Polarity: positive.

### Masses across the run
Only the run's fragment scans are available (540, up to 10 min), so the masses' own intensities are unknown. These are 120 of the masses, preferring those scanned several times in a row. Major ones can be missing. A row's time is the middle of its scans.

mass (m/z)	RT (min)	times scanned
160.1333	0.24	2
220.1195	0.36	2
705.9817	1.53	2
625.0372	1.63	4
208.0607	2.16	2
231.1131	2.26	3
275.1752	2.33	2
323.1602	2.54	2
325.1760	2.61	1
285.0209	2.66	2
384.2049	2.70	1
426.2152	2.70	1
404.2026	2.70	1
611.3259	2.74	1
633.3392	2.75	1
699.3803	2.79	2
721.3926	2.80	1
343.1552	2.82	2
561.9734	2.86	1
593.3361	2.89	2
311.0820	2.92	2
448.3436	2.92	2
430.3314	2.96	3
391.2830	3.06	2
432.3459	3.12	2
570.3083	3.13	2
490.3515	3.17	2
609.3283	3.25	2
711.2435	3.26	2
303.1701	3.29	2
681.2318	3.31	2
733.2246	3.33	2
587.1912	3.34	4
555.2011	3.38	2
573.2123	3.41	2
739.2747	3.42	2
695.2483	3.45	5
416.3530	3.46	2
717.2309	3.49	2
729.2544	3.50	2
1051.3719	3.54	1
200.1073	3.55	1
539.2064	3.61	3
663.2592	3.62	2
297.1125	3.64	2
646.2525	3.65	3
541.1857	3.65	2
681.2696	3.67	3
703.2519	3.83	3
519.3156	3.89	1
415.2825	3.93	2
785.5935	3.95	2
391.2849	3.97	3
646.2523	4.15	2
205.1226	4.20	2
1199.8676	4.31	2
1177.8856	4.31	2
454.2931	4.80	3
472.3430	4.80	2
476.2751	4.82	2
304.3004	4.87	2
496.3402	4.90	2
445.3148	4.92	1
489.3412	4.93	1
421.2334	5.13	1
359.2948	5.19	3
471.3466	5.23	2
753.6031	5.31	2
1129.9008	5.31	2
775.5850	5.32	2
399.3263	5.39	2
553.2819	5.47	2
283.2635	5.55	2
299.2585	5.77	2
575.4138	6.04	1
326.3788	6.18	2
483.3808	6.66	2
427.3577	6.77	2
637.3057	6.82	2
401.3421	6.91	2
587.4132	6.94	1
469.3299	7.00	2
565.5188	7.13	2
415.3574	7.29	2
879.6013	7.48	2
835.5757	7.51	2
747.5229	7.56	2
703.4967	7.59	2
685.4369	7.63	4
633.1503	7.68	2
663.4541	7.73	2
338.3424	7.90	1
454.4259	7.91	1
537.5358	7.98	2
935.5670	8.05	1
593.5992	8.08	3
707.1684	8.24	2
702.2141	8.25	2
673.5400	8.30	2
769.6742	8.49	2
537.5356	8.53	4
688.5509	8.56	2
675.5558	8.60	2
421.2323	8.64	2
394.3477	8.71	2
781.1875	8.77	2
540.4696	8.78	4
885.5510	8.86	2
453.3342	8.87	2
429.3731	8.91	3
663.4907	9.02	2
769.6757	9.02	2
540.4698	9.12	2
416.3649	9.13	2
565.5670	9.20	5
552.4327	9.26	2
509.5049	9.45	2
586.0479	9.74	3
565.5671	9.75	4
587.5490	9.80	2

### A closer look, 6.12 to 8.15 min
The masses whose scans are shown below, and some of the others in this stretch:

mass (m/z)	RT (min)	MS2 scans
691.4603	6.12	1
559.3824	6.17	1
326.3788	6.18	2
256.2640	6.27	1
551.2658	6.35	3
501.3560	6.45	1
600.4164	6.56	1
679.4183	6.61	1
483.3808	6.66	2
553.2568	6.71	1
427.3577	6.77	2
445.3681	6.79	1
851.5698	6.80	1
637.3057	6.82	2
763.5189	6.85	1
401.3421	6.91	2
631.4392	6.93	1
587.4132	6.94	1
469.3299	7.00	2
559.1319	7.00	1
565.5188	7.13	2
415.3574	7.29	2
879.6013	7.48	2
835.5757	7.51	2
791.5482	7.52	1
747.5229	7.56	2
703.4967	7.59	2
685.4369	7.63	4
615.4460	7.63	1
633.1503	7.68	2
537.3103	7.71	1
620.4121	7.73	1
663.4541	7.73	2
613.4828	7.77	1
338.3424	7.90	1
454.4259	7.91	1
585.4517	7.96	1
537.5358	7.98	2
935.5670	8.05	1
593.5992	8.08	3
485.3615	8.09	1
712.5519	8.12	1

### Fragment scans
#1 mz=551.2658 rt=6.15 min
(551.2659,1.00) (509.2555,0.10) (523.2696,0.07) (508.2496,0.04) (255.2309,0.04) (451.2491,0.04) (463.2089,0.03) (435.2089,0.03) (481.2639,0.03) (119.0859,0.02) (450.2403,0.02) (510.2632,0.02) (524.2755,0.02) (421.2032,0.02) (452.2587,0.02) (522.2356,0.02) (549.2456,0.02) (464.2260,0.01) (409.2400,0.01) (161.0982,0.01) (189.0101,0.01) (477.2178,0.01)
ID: Losses from the precursor: CO to 523.2696, C2H2O to 509.2555. Small ions: 119.0859 C9H11+.

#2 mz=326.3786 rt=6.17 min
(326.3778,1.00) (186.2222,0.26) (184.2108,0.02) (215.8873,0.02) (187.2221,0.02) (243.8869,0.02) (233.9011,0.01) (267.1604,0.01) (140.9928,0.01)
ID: [M]+ of C22H48N; a weak lead is Didecyl-dimethylammonium, CCCCCCCCCC[N+](C)(C)CCCCCCCCCC or something close to it. (p = 0.58). Likely class: Organonitrogen compounds. A better scan would help confirm this.
Annotated peaks:
- m/z 186.2222 C12H28N+
- m/z 326.3778 precursor

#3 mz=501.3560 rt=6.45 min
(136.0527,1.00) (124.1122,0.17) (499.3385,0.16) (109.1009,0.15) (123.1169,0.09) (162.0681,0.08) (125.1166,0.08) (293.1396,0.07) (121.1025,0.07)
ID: Small ions: 124.1122 C8H14N+, 123.1169 C9H15+, 109.1009 C8H13+.

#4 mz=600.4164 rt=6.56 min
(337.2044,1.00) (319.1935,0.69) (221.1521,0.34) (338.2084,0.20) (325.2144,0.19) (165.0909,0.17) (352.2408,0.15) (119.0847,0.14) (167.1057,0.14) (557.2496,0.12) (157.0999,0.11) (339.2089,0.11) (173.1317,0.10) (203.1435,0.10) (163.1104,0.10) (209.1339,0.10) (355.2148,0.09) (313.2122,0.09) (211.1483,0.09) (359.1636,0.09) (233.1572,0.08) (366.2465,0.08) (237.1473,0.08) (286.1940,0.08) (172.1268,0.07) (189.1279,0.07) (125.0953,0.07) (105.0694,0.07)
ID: Small ions: 105.0694 C8H9+.

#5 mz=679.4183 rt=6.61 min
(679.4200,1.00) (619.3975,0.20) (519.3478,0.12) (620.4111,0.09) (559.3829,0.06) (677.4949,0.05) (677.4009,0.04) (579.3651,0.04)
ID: Ion formula probably C39H60NaO8+. (p = 0.73).
Annotated peaks:
- m/z 519.3478 C34H47O4+
- m/z 579.3651 C34H52NaO6+
- m/z 619.3975 C37H56NaO6+ loss of C2H4O2
- m/z 679.4200 precursor

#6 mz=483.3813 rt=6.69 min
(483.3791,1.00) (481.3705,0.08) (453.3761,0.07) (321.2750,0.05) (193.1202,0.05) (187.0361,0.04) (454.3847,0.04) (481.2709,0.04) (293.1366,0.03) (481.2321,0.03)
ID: Ion formula probably C30H52NaO3+. A better scan would help confirm this.

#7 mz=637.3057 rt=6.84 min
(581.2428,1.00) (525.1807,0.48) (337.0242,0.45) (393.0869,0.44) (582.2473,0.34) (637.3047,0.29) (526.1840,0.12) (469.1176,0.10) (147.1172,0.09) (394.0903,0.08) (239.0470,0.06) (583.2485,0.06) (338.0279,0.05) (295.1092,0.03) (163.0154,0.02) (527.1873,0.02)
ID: Ion formula probably C33H51O8P2+. (p = 0.58).
Ranked candidates for C33H50O8P2 [M+H]+:
- CC(C)(C)c1ccc(OP2(=O)OCC3(CO2)COP(=O)(Oc2ccc(C(C)(C)C)cc2C(C)(C)C)OC3)c(C(C)(C)C)c1 0.47
- other 0.53
Annotated peaks:
- m/z 147.1172 C11H15+
- m/z 239.0470 C11H12O4P+
- m/z 337.0242 C11H15O8P2+
- m/z 393.0869 C15H23O8P2+
- m/z 469.1176 C21H27O8P2+
- m/z 525.1807 C25H35O8P2+
- m/z 581.2428 C29H43O8P2+ loss of C4H8
- m/z 637.3047 precursor

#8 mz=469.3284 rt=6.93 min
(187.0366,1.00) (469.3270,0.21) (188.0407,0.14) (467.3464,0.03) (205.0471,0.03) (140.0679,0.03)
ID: Ion formula probably C28H46NaO4+. Another ion of the same compound would help confirm this. (p = 0.74).
Annotated peaks:
- m/z 187.0366 C9H8NaO3+
- m/z 469.3270 precursor

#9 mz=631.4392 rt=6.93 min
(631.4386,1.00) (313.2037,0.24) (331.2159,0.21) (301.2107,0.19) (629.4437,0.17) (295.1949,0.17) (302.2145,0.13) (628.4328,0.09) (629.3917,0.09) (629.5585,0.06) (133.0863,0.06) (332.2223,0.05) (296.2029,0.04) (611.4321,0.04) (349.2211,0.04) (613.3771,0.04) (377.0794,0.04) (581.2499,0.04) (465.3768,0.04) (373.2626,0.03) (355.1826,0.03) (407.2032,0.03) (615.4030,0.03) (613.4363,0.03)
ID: Losses from the precursor: HF to 611.4321. Small ions: 133.0863 C6H13O3+.

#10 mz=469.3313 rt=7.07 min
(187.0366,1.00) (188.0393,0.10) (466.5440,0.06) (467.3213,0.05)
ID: Ion formula probably C28H46NaO4+. A better scan would help confirm this. (p = 0.62).
Annotated peaks:
- m/z 187.0366 C9H8NaO3+

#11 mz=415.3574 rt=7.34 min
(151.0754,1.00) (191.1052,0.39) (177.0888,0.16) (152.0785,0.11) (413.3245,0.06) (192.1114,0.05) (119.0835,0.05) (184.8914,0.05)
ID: Ion formula probably C28H47O2+. Another ion of the same compound would help confirm this. (p = 0.75).
Annotated peaks:
- m/z 151.0754 C9H11O2+

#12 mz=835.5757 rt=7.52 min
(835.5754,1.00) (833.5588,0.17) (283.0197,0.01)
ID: Ion formula probably C42H84NaO14+. Another ion of the same compound would help confirm this.

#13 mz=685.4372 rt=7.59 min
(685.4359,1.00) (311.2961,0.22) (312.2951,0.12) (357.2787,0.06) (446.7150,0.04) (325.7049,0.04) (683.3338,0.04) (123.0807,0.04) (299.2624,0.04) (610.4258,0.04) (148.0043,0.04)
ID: Ion formula C42H63NaO4P+; adduct and structure open. Another ion of the same compound would help confirm this.

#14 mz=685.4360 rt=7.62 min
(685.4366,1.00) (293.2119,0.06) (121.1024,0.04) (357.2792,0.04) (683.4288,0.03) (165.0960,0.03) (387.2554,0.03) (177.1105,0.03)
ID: Ion formula C42H63NaO4P+; adduct and structure open. Another ion of the same compound would help confirm this.

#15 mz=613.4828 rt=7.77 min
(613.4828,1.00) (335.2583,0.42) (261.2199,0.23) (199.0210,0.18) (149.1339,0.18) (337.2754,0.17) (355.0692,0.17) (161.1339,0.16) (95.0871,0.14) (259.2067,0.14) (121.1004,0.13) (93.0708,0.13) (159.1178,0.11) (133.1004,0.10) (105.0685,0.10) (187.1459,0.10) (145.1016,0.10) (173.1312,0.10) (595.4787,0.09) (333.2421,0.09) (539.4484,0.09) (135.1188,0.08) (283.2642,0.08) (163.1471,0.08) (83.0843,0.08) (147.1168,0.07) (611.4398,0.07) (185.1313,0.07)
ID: Likely formula C39H64O5 ([M+H]+, ion C39H65O5+).

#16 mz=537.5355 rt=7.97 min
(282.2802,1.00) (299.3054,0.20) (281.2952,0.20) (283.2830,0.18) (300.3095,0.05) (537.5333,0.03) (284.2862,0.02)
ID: [M+H]+ of C34H68N2O2; a weak lead is N-[2-(hexadecanoylamino)ethyl]hexadecanamide, CCCCCCCCCCCCCCCC(=O)NCCNC(=O)CCCCCCCCCCCCCCC or something close to it. (p = 0.68). Likely class: Fatty Acyls.
Annotated peaks:
- m/z 281.2952 C18H37N2+
- m/z 282.2802 C18H36NO+
- m/z 299.3054 C18H39N2O+
- m/z 537.5333 precursor

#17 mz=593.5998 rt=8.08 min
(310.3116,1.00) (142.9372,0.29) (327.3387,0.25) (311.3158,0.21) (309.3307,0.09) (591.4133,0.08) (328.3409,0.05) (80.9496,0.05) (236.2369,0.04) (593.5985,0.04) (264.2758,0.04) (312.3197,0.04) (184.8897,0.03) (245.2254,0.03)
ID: [M+H]+ of C38H76N2O2; probably CCCCCCCCCCCCCCCCCC(=O)NCCNC(=O)CCCCCCCCCCCCCCCCC or a near isomer. (p = 0.73). Likely class: Fatty Acyls.
Annotated peaks:
- m/z 236.2369 C16H30N+
- m/z 310.3116 C20H40NO+
- m/z 327.3387 C20H43N2O+
- m/z 593.5985 precursor

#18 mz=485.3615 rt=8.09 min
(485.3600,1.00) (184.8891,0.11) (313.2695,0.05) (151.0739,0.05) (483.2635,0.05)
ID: Ion formula probably C29H50NaO4+. Another ion of the same compound would help confirm this.

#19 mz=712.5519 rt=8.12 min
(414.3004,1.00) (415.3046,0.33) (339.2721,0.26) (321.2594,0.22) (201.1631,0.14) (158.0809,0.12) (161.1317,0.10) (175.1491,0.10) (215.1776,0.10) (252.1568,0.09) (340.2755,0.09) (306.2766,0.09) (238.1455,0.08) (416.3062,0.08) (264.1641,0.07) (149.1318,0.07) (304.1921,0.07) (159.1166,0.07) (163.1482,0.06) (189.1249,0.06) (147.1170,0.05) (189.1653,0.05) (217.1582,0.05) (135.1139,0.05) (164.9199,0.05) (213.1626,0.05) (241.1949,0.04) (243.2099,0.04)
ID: [M+H]+ of C44H73NO6; a weak lead is CCCCCC=CCC=CCCCCCCCC(=O)OC1CCC2(C)C(CCC3C2CC(O)C2(C)C(C(C)CCC(=O)NCC(=O)O)CCC32)C1 or something close to it. (p = 0.56). Likely class: Steroids and steroid derivatives.
Annotated peaks:
- m/z 147.1170 C11H15+
- m/z 149.1318 C11H17+
- m/z 158.0809 C7H12NO3+
- m/z 159.1166 C12H15+
- m/z 161.1317 C12H17+
- m/z 163.1482 C12H19+
- m/z 175.1491 C13H19+
- m/z 201.1631 C15H21+
- m/z 217.1582 C15H21O+
- m/z 241.1949 C18H25+
- m/z 304.1921 C18H26NO3+
- m/z 321.2594 C24H33+
- m/z 414.3004 C26H40NO3+

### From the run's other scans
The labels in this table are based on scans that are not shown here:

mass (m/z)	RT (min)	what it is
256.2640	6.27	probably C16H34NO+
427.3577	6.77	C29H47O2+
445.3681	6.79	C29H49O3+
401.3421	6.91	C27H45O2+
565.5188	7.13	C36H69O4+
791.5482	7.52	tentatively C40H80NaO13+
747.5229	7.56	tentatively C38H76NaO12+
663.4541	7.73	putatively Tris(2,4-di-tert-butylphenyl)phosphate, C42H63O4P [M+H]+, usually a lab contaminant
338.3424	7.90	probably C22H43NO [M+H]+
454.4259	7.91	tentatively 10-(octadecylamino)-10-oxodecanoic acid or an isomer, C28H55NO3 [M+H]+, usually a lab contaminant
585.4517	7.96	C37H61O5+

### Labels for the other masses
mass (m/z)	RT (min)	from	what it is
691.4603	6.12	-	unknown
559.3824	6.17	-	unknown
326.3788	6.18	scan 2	tentatively Didecyl-dimethylammonium or an isomer, C22H48N [M]+, usually a lab contaminant
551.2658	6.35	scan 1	unknown
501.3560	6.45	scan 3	unknown
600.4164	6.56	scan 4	unknown
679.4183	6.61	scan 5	tentatively C39H60NaO8+
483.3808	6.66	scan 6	tentatively C30H52NaO3+
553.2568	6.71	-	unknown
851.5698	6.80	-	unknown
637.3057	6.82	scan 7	tentatively C33H51O8P2+
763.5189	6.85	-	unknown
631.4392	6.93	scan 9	unknown
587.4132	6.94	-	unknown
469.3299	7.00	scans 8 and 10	tentatively C28H46NaO4+
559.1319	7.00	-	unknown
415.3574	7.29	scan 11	tentatively C28H47O2+
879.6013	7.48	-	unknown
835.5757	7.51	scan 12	tentatively C42H84NaO14+
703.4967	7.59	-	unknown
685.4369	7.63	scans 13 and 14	probably C42H63NaO4P+
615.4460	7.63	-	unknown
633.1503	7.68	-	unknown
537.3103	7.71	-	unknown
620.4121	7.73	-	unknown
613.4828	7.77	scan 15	probably C39H64O5 [M+H]+
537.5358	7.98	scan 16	tentatively N-[2-(hexadecanoylamino)ethyl]hexadecanamide or an isomer, C34H68N2O2 [M+H]+, usually a lab contaminant
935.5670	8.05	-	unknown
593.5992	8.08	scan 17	likely CCCCCCCCCCCCCCCCCC(=O)NCCNC(=O)CCCCCCCCCCCCCCCCC or an isomer, C38H76N2O2 [M+H]+, usually a lab contaminant
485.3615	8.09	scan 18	tentatively C29H50NaO4+
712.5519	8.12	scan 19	tentatively CCCCCC=CCC=CCCCCCCCC(=O)OC1CCC2(C)C(CCC3C2CC(O)C2(C)C(C(C)CCC(=O)NCC(=O)O)CCC32)C1 or an isomer, C44H73NO6 [M+H]+